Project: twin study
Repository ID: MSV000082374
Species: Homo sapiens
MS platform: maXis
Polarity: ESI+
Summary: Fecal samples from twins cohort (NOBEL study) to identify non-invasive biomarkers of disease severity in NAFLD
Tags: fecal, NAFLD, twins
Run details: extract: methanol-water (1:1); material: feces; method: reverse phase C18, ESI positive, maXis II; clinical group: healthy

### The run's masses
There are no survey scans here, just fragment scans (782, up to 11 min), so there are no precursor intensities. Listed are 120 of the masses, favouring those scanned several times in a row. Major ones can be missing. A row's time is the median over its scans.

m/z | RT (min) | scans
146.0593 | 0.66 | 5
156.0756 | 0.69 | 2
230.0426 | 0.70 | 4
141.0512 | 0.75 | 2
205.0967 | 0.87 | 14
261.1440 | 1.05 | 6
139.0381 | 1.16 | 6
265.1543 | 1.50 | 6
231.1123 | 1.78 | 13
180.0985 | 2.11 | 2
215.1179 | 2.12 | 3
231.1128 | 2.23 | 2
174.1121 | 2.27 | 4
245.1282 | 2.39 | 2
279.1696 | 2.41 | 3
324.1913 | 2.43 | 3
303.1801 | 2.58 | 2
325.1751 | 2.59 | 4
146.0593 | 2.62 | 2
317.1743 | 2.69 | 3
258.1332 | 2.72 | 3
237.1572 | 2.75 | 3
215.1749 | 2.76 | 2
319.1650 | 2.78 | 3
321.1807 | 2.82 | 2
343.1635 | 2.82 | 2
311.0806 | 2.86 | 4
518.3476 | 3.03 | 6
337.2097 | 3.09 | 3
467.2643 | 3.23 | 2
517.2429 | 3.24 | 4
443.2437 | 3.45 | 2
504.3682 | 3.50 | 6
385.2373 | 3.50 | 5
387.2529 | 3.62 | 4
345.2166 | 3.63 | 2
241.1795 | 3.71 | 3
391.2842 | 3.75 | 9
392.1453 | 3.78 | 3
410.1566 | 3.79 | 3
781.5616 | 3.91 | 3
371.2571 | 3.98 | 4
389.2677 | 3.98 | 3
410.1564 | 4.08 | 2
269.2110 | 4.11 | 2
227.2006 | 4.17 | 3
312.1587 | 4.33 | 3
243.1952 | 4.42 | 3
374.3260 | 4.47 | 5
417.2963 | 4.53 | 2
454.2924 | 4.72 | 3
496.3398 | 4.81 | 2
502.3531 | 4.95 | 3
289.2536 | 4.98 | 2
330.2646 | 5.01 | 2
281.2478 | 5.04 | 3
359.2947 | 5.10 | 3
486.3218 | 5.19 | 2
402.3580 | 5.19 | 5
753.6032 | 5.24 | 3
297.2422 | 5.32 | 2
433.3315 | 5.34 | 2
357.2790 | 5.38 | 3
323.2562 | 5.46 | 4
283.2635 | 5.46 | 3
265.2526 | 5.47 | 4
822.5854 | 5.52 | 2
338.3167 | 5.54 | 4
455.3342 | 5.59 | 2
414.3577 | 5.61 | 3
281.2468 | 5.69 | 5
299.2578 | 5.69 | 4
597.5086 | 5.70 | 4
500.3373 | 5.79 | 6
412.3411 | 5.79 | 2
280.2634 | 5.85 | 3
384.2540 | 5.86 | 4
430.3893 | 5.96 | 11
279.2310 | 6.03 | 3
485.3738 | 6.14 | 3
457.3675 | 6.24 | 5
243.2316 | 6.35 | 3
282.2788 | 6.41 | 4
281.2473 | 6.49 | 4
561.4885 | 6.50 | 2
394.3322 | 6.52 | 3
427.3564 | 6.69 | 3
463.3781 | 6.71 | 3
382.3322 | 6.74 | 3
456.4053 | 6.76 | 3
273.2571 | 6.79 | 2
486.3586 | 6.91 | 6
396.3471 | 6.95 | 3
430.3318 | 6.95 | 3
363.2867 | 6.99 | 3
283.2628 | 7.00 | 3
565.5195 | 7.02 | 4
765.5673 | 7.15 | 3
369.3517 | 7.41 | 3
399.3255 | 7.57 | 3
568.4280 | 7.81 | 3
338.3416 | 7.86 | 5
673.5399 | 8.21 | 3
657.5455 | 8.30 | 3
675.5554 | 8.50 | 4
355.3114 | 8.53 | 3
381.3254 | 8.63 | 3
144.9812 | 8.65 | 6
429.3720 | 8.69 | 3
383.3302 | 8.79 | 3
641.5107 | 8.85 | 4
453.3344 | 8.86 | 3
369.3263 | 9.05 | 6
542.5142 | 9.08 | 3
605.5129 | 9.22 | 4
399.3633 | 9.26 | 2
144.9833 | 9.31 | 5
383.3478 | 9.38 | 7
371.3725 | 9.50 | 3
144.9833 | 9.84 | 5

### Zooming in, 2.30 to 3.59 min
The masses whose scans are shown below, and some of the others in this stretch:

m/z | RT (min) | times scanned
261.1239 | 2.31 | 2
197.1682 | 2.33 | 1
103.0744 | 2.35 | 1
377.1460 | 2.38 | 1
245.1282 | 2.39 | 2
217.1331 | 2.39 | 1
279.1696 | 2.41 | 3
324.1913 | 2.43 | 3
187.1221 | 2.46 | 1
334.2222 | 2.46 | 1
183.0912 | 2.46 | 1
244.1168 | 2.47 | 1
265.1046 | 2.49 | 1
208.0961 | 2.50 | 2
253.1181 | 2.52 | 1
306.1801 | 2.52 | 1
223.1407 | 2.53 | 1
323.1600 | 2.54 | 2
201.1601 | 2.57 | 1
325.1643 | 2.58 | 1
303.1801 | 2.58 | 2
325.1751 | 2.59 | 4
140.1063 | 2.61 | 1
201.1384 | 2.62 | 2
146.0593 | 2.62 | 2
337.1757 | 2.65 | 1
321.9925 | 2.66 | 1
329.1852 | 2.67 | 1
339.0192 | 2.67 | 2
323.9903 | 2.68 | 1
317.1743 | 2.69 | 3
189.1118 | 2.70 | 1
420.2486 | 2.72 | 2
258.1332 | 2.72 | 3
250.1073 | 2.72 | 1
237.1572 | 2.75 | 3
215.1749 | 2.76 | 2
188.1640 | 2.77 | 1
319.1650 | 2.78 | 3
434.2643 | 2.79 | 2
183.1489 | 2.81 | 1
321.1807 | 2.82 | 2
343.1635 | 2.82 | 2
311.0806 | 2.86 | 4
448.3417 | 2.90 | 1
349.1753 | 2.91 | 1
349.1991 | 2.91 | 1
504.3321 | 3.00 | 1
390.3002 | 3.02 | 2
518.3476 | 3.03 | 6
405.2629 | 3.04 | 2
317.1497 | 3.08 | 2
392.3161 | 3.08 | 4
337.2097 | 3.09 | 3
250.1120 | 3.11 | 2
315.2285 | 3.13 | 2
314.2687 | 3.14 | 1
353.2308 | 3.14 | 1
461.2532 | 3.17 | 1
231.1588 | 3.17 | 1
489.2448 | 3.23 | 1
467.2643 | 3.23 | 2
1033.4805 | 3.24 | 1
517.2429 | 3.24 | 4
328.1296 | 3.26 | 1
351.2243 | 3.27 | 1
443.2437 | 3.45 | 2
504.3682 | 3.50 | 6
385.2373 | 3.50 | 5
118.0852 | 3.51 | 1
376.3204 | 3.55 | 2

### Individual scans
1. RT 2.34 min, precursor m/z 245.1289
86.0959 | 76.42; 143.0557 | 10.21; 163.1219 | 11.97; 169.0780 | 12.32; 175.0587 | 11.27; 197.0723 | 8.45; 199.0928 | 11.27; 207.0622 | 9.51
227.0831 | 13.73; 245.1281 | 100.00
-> C14H17N2O2+; most likely C14H16N2O2 as [M+H]+. No structure assigned. This scan alone may not settle the call.
Peak formulas, by exact mass:
- 245.1281 = C14H17N2O2+ precursor
- 163.1219 = C10H15N2+ (loss of C4H2O2)
- 86.0959 = C5H12N+

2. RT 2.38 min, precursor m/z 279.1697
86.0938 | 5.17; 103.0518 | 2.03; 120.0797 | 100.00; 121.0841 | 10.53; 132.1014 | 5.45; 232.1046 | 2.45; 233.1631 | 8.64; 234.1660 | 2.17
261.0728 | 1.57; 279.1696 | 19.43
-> C15H23N2O3+; most likely C15H22N2O3 as [M+H]+. No structure assigned. Likely class: Carboxylic acids and derivatives. This scan alone may not settle the call.
Candidates for C15H22N2O3 [M+H]+, with the chance of each:
- 14% Phenylalanylisoleucine, CCC(C)C(NC(=O)C(N)Cc1ccccc1)C(=O)O
- 5% H-Phe-Leu-OH, CC(C)CC(NC(=O)C(N)Cc1ccccc1)C(=O)O
- 81% none of these
Peak formulas, by exact mass:
- 279.1696 = C15H23N2O3+ precursor
- 233.1631 = C14H21N2O+ (loss of CH2O2)
- 132.1014 = C6H14NO2+
- 120.0797 = C8H10N+

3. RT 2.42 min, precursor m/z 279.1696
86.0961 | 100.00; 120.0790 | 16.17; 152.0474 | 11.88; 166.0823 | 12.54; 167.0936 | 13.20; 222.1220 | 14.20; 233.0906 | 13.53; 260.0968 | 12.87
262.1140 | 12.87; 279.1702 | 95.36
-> C15H23N2O3+; most likely C15H22N2O3 as [M+H]+. No structure assigned.

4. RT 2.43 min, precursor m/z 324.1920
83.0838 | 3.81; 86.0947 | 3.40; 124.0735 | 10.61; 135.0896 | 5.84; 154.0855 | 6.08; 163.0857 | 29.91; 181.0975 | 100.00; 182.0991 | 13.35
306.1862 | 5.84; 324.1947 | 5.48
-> Best ion formula, uncertain: C16H26N3O4+. This scan alone may not settle the call.

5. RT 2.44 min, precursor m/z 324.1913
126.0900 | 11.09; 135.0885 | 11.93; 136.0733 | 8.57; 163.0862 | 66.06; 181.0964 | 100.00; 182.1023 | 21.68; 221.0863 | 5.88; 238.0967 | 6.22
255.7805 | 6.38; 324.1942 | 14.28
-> C16H26N3O4+; most likely C16H25N3O4 as [M+H]+. No structure assigned. This scan alone may not settle the call.
Peak formulas, by exact mass:
- 324.1942 = C16H26N3O4+ precursor
- 181.0964 = C9H13N2O2+
- 163.0862 = C9H11N2O+
- 126.0900 = C7H12NO+

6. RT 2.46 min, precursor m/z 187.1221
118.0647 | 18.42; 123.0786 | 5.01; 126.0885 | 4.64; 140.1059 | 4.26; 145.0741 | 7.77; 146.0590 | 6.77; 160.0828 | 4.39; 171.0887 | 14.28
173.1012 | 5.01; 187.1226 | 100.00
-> Best ion formula, uncertain: C12H15N2+.

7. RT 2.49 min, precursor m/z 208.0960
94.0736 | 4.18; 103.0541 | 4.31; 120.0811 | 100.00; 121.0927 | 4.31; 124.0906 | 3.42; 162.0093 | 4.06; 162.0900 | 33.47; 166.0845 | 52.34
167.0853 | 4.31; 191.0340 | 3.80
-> Tentatively N-acetylphenylalanine, CC(=O)NC(Cc1ccccc1)C(=O)O (C11H13NO3, [M+H]+). Likely class: Carboxylic acids and derivatives. This scan alone may not settle the call.
Candidates for C11H13NO3 [M+H]+, with the chance of each:
- 60% N-acetylphenylalanine, CC(=O)NC(Cc1ccccc1)C(=O)O
- 40% none of these
Peak formulas, by exact mass:
- 162.0900 = C10H12NO+ (loss of CH2O2)
- 120.0811 = C8H10N+ (loss of C3H4O3)
- 103.0541 = C8H7+

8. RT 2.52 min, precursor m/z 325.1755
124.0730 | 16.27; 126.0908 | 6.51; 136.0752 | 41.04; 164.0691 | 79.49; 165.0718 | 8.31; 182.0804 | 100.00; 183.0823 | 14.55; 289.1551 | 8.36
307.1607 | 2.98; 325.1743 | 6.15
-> C16H25N2O5+; most likely C16H24N2O5 as [M+H]+. No structure assigned. This scan alone may not settle the call.
Peak formulas, by exact mass:
- 325.1743 = C16H25N2O5+ precursor
- 182.0804 = C9H12NO3+
- 164.0691 = C9H10NO2+
- 136.0752 = C8H10NO+
- 126.0908 = C7H12NO+

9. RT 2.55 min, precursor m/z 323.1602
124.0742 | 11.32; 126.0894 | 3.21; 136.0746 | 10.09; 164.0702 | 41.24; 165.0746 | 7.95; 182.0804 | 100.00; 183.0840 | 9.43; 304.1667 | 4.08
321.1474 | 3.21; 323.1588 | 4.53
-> Best ion formula, uncertain: C16H23N2O5+.
Peak formulas, by exact mass:
- 323.1588 = C16H23N2O5+ precursor
- 182.0804 = C9H12NO3+
- 164.0702 = C9H10NO2+
- 136.0746 = C8H10NO+
- 124.0742 = C7H10NO+

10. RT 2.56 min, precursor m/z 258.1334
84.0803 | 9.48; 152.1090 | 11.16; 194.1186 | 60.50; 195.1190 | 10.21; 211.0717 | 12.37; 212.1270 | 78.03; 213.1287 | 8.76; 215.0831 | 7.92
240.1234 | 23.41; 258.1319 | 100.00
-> Best ion formula, uncertain: C12H20NO5+. This scan alone may not settle the call.

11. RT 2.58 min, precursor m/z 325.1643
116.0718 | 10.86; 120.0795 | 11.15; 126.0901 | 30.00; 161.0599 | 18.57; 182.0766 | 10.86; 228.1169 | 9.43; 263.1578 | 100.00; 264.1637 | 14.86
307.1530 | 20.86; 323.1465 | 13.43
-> Precursor loses H2O to 307.1530.

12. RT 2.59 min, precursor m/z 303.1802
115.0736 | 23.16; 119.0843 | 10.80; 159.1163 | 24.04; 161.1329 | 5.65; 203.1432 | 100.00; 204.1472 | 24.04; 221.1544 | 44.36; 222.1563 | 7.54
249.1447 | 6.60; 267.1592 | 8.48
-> Best ion formula, uncertain: C15H27O6+. This scan alone may not settle the call.
Peak formulas, by exact mass:
- 267.1592 = C15H23O4+ (loss of 2 H2O)
- 203.1432 = C14H19O+
- 159.1163 = C12H15+
- 119.0843 = C9H11+

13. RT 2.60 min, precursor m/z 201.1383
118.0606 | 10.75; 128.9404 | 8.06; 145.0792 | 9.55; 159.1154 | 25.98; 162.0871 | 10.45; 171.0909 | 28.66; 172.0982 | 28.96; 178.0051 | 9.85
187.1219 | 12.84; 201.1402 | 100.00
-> Low-mass fragments fit 171.0909 C11H11N2+.

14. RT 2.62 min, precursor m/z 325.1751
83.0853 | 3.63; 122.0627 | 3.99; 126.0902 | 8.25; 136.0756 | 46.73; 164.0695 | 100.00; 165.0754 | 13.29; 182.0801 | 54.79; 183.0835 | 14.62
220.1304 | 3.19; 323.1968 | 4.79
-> Best ion formula, uncertain: C16H25N2O5+. This scan alone may not settle the call.
Peak formulas, by exact mass:
- 182.0801 = C9H12NO3+
- 164.0695 = C9H10NO2+
- 136.0756 = C8H10NO+
- 126.0902 = C7H12NO+

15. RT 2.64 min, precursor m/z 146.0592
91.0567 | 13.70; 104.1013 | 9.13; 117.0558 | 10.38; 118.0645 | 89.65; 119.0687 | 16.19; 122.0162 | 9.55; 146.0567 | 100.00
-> Precursor loses CO to 118.0645. Low-mass fragments fit 118.0645 C8H8N+. Formula candidates: C9H8NO+, score 0.46.

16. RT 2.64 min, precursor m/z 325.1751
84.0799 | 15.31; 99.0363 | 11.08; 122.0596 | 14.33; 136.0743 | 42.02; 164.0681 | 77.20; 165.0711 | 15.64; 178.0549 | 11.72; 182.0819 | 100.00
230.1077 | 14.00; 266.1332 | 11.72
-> Best ion formula, uncertain: C16H25N2O5+.

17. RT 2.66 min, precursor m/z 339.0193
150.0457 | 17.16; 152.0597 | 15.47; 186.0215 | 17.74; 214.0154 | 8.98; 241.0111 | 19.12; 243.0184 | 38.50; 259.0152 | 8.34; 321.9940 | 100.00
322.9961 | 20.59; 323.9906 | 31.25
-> The ion is C14H12ClN2O4S+.

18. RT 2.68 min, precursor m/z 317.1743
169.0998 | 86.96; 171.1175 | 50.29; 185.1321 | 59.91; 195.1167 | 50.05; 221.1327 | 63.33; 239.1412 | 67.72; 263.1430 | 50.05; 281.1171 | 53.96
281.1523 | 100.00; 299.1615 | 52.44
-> C19H25O4+; most likely C19H24O4 as [M+H]+. No structure assigned.
Peak formulas, by exact mass:
- 281.1523 = C19H21O2+ (loss of 2 H2O)
- 263.1430 = C19H19O+ (loss of 3 H2O)
- 239.1412 = C17H19O+ (loss of C2H6O3)
- 195.1167 = C15H15+
- 185.1321 = C14H17+
- 169.0998 = C13H13+

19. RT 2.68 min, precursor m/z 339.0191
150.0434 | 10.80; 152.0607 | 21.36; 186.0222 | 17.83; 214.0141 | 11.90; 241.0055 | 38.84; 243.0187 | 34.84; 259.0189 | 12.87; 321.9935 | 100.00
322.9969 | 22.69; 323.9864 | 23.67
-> Formula C14H11ClN2O4S, ion [M+H]+. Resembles chlorthalidone (N1C(=O)c2ccccc2C1(O)c1ccc(Cl)c(S(N)(=O)=O)c1) but not peak for peak; possibly an isomer. Belongs to Organoheterocyclic compounds / Isoindoles and derivatives.
Peak formulas, by exact mass:
- 321.9935 = C14H9ClNO4S+ (loss of NH3)
- 243.0187 = C14H8ClO2+ (loss of H4N2O2S)
- 214.0141 = C8H7ClN2O3+•

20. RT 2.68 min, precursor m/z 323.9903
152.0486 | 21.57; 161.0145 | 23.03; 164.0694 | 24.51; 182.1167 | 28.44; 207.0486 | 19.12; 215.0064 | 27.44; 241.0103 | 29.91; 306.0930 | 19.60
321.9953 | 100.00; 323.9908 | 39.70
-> No confident match or formula.

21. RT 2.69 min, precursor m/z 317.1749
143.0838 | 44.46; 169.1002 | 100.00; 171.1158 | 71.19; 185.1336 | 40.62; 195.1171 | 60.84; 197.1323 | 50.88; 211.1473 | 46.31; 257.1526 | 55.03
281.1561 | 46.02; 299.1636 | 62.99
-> The ion is C19H25O4+.
Candidates, with the chance of each:
- 6% CC1C=Cc2cc(CO)ccc2C1CCC(O)CC(O)CC(=O)O as [M+H-H2O]+
- 3% Cc1ccc2c(c1C=CC1CC(O)CC(=O)O1)C(O)CC(C)C2 as [M+H]+ (in silico)
- 3% Cc1ccc2c(c1)C=CC(CO)C2CCC1CC(O)CC(=O)O1 as [M+H]+
- 88% none of these
Peak formulas, by exact mass:
- 299.1636 = C19H23O3+ (loss of H2O)
- 257.1526 = C17H21O2+ (loss of C2H4O2)
- 211.1473 = C16H19+
- 197.1323 = C15H17+
- 171.1158 = C13H15+
- 169.1002 = C13H13+

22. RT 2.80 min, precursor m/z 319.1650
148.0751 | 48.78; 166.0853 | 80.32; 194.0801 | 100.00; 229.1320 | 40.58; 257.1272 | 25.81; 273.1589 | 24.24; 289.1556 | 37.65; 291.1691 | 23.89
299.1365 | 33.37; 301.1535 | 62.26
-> C17H23N2O4+; most likely C17H22N2O4 as [M+H]+. No structure assigned.
Candidates for C17H22N2O4 [M+H]+, with the chance of each:
- 14% CCc1c(Cc2[nH]c(C(=O)O)c(C)c2CC)[nH]c(C(=O)O)c1C
- 86% none of these
Peak formulas, by exact mass:
- 301.1535 = C17H21N2O3+ (loss of H2O)
- 291.1691 = C16H23N2O3+ (loss of CO)
- 273.1589 = C16H21N2O2+ (loss of CH2O2)
- 257.1272 = C15H17N2O2+ (loss of C2H6O2)
- 229.1320 = C14H17N2O+ (loss of C3H6O3)
- 194.0801 = C10H12NO3+
- 166.0853 = C9H12NO2+
- 148.0751 = C9H10NO+

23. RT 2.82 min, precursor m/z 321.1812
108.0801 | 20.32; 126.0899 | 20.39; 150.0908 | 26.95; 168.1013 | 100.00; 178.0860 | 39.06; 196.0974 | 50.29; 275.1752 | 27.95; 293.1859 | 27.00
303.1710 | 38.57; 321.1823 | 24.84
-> C17H25N2O4+; most likely C17H24N2O4 as [M+H]+. No structure assigned.
Peak formulas, by exact mass:
- 321.1823 = C17H25N2O4+ precursor
- 293.1859 = C16H25N2O3+ (loss of CO)
- 275.1752 = C16H23N2O2+ (loss of CH2O2)
- 178.0860 = C10H12NO2+
- 168.1013 = C9H14NO2+
- 150.0908 = C9H12NO+
- 126.0899 = C7H12NO+
- 108.0801 = C7H10N+

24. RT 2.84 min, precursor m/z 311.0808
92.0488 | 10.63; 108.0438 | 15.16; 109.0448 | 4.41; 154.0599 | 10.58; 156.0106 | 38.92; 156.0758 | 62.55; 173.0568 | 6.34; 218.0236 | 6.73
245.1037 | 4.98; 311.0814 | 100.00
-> C12H14N4O4S, [M+H]+: Sulfadimethoxine or an isomer (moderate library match). COc1cc(NS(=O)(=O)c2ccc(N)cc2)nc(OC)n1 The spectrum does not separate it from Sulfadoxine (COc1ncnc(NS(=O)(=O)c2ccc(N)cc2)c1OC). (Benzenoids / Benzene and substituted derivatives).
Peak formulas, by exact mass:
- 311.0814 = C12H15N4O4S+ precursor
- 173.0568 = C9H7N3O+•
- 156.0758 = C6H10N3O2+
- 156.0106 = C6H6NO2S+
- 154.0599 = C6H8N3O2+
- 108.0438 = C6H6NO+
- 92.0488 = C6H6N+

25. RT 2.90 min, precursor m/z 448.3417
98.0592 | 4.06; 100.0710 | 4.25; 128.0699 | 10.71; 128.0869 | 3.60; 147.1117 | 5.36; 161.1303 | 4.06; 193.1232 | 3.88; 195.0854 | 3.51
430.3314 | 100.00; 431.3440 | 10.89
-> The ion is C27H46NO4+. Likely class: Steroids and steroid derivatives.
Peak formulas, by exact mass:
- 430.3314 = C27H44NO3+ (loss of H2O)
- 128.0699 = C6H10NO2+
- 98.0592 = C5H8NO+

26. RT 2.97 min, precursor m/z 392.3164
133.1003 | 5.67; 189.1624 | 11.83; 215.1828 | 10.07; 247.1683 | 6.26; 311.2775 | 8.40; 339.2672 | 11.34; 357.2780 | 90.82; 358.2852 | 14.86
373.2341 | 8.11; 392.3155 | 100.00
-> The ion is C24H42NO3+. Likely class: Steroids and steroid derivatives.
Peak formulas, by exact mass:
- 392.3155 = C24H42NO3+ precursor
- 358.2852 = C24H38O2+•
- 357.2780 = C24H37O2+ (loss of H2O + NH3)
- 339.2672 = C24H35O+ (loss of 2 H2O + NH3)
- 247.1683 = C16H23O2+
- 189.1624 = C14H21+
- 133.1003 = C10H13+

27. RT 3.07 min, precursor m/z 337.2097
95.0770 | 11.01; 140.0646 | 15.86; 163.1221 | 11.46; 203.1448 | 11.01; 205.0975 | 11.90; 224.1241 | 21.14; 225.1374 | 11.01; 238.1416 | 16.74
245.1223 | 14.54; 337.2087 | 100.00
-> Best ion formula, uncertain: C16H30N2NaO4+.

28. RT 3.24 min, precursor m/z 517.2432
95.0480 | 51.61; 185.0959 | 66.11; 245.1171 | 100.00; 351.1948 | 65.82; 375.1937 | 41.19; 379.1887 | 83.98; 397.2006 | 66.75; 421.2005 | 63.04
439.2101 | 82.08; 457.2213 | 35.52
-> C28H37O9+; most likely C28H36O9 as [M+H]+. No structure assigned.
Peak formulas, by exact mass:
- 457.2213 = C26H33O7+ (loss of C2H4O2)
- 439.2101 = C26H31O6+ (loss of C2H6O3)
- 421.2005 = C26H29O5+
- 397.2006 = C24H29O5+
- 379.1887 = C24H27O4+
- 375.1937 = C25H27O3+
- 351.1948 = C23H27O3+
- 245.1171 = C15H17O3+
- 185.0959 = C13H13O+
- 95.0480 = C6H7O+

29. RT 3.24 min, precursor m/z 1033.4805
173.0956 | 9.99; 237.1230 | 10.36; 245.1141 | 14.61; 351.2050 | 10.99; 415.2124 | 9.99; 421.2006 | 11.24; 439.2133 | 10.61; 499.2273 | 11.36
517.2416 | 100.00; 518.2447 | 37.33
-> Appears at about the same time as scan 28, and the two masses fit one molecule, C28H36O9, as [M+H]+ there and [2M+H]+ here. That would make the ion C56H73O18+.
Peak formulas, by exact mass:
- 517.2416 = C28H37O9+
- 421.2006 = C26H29O5+
- 173.0956 = C12H13O+

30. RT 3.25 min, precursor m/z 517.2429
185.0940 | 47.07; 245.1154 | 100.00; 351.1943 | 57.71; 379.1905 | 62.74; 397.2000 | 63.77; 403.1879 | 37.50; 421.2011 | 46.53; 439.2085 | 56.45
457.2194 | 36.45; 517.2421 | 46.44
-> C28H37O9+; most likely C28H36O9 as [M+H]+. No structure assigned.
Peak formulas, by exact mass:
- 517.2421 = C28H37O9+ precursor
- 457.2194 = C26H33O7+ (loss of C2H4O2)
- 439.2085 = C26H31O6+ (loss of C2H6O3)
- 421.2011 = C26H29O5+
- 403.1879 = C26H27O4+
- 397.2000 = C24H29O5+
- 379.1905 = C24H27O4+
- 351.1943 = C23H27O3+
- 245.1154 = C15H17O3+

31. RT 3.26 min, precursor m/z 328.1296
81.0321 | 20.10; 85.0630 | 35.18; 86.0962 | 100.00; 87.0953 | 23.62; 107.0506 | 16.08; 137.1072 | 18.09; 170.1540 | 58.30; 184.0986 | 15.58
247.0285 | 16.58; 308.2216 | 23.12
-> Low-mass fragments fit 170.1540 C10H20NO+, 137.1072 C8H13N2+, 86.0962 C5H12N+. Commonly read as 86.0962 (leucine or isoleucine immonium), though other structures fit.

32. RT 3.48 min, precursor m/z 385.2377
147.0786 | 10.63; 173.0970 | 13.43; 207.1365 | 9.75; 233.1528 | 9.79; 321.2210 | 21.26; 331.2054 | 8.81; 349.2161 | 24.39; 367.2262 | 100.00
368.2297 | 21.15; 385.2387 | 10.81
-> The ion is C24H33O4+. Likely class: Steroids and steroid derivatives.
Candidates, with the chance of each:
- 7% Dehydrocholic acid, CC(CCC(=O)O)C1CCC2C3C(=O)CC4CC(=O)CCC4(C)C3CC(=O)C12C as [M+H-H2O]+
- 3% CC12CCC(=O)CC1(O)C1CC1C1C2CCC2(C)C1C1CC1C21CCC(=O)O1 as [M+H]+
- 90% none of these
Peak formulas, by exact mass:
- 385.2387 = C24H33O4+ precursor
- 367.2262 = C24H31O3+ (loss of H2O)
- 349.2161 = C24H29O2+ (loss of 2 H2O)
- 331.2054 = C24H27O+ (loss of 3 H2O)
- 321.2210 = C23H29O+ (loss of CH2O2 + H2O)
- 233.1528 = C15H21O2+
- 207.1365 = C13H19O2+

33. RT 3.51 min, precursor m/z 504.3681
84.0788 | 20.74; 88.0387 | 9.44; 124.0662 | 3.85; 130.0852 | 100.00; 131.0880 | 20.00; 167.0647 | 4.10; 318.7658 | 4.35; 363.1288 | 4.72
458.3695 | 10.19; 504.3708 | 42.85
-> The ion is C30H50NO5+. Likely class: Steroids and steroid derivatives.
Candidates for C30H49NO5 [M+H]+, with the chance of each:
- 14% CC(CCC(=O)N1CCCC(C(=O)O)C1)C1CCC2C3C(O)CC4CC(O)CCC4(C)C3CCC12C
- 86% none of these
Peak formulas, by exact mass:
- 504.3708 = C30H50NO5+ precursor
- 130.0852 = C6H12NO2+
- 88.0387 = C3H6NO2+

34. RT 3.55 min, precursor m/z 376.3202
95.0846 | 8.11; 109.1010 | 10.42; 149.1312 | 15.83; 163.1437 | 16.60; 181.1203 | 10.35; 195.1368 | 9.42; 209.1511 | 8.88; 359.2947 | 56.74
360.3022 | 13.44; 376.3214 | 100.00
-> The ion is C24H42NO2+. Likely class: Steroids and steroid derivatives.
Peak formulas, by exact mass:
- 376.3214 = C24H42NO2+ precursor
- 360.3022 = C24H40O2+•
- 359.2947 = C24H39O2+ (loss of NH3)
- 195.1368 = C12H19O2+
- 149.1312 = C11H17+
- 109.1010 = C8H13+
- 95.0846 = C7H11+

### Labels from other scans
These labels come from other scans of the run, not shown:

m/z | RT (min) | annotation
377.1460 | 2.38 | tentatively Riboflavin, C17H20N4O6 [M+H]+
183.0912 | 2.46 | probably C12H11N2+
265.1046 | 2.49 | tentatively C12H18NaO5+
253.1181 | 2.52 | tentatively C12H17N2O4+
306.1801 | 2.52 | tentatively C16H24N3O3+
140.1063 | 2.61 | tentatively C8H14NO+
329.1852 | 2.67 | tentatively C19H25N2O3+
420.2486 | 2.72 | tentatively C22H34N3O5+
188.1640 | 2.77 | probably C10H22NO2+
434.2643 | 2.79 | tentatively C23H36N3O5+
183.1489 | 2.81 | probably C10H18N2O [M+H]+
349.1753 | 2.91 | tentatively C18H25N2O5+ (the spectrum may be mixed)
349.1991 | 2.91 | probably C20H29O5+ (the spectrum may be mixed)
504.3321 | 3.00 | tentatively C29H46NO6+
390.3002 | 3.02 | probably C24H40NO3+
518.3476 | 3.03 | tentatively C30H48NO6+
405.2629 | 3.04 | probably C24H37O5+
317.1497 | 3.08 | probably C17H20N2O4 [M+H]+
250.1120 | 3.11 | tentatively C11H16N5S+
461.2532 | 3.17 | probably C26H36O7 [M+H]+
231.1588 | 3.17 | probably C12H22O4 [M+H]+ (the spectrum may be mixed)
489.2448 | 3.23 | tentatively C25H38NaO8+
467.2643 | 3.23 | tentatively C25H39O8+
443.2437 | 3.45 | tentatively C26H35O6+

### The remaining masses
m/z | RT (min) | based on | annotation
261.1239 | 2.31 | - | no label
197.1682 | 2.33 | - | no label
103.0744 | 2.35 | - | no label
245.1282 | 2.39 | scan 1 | probably C14H16N2O2 [M+H]+
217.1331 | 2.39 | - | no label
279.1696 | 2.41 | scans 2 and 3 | probably C15H22N2O3 [M+H]+
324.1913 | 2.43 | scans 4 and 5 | probably C16H25N3O4 [M+H]+
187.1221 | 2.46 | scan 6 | tentatively C12H15N2+
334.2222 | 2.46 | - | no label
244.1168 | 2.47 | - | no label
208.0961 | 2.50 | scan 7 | tentatively N-acetylphenylalanine, C11H13NO3 [M+H]+
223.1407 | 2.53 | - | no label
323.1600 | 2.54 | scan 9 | tentatively C16H23N2O5+
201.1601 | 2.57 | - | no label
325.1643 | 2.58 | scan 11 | no label
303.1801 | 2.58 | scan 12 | tentatively C15H27O6+
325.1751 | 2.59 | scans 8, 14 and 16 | probably C16H24N2O5 [M+H]+
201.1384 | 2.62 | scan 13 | no label
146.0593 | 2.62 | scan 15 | no label
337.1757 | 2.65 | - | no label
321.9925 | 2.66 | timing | probably [M+H-NH3]+ of the molecule that gives 339.0192 (tentatively chlorthalidone or an isomer)
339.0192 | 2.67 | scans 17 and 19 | tentatively chlorthalidone or an isomer, C14H11ClN2O4S [M+H]+
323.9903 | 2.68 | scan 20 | no label
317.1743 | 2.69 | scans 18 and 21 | probably C19H24O4 [M+H]+
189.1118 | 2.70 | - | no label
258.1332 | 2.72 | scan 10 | tentatively C12H20NO5+
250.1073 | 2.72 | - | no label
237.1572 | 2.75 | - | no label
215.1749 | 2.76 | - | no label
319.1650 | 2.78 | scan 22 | probably C17H22N2O4 [M+H]+
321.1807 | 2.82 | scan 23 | probably C17H24N2O4 [M+H]+
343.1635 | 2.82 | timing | probably [M+Na]+ of the molecule that gives 321.1807 (C17H24N2O4)
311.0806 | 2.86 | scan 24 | tentatively Sulfadimethoxine or an isomer, C12H14N4O4S [M+H]+, often an added standard
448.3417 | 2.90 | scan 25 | C27H46NO4+
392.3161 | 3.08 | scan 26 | C24H42NO3+
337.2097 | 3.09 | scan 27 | tentatively C16H30N2NaO4+
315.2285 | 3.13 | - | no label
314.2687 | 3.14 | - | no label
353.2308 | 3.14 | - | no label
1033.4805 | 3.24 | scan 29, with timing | probably [2M+H]+ of the molecule that gives 517.2429 (C28H36O9)
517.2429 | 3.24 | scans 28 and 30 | probably C28H36O9 [M+H]+
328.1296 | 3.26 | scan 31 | no label
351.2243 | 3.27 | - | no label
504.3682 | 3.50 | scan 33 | C30H50NO5+
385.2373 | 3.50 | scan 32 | C24H33O4+
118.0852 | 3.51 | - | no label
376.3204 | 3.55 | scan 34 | C24H42NO2+

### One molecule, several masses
- At 2.67 min, 2 masses probably come from one molecule, tentatively chlorthalidone or an isomer (C14H11ClN2O4S): 339.0192 [M+H]+ and 321.9925 [M+H-NH3]+.
- At 2.82 min, 2 masses probably come from one molecule, C17H24N2O4: 321.1807 [M+H]+ and 343.1635 [M+Na]+.
- At 3.24 min, 2 masses probably come from one molecule, C28H36O9: 517.2429 [M+H]+ and 1033.4805 [2M+H]+.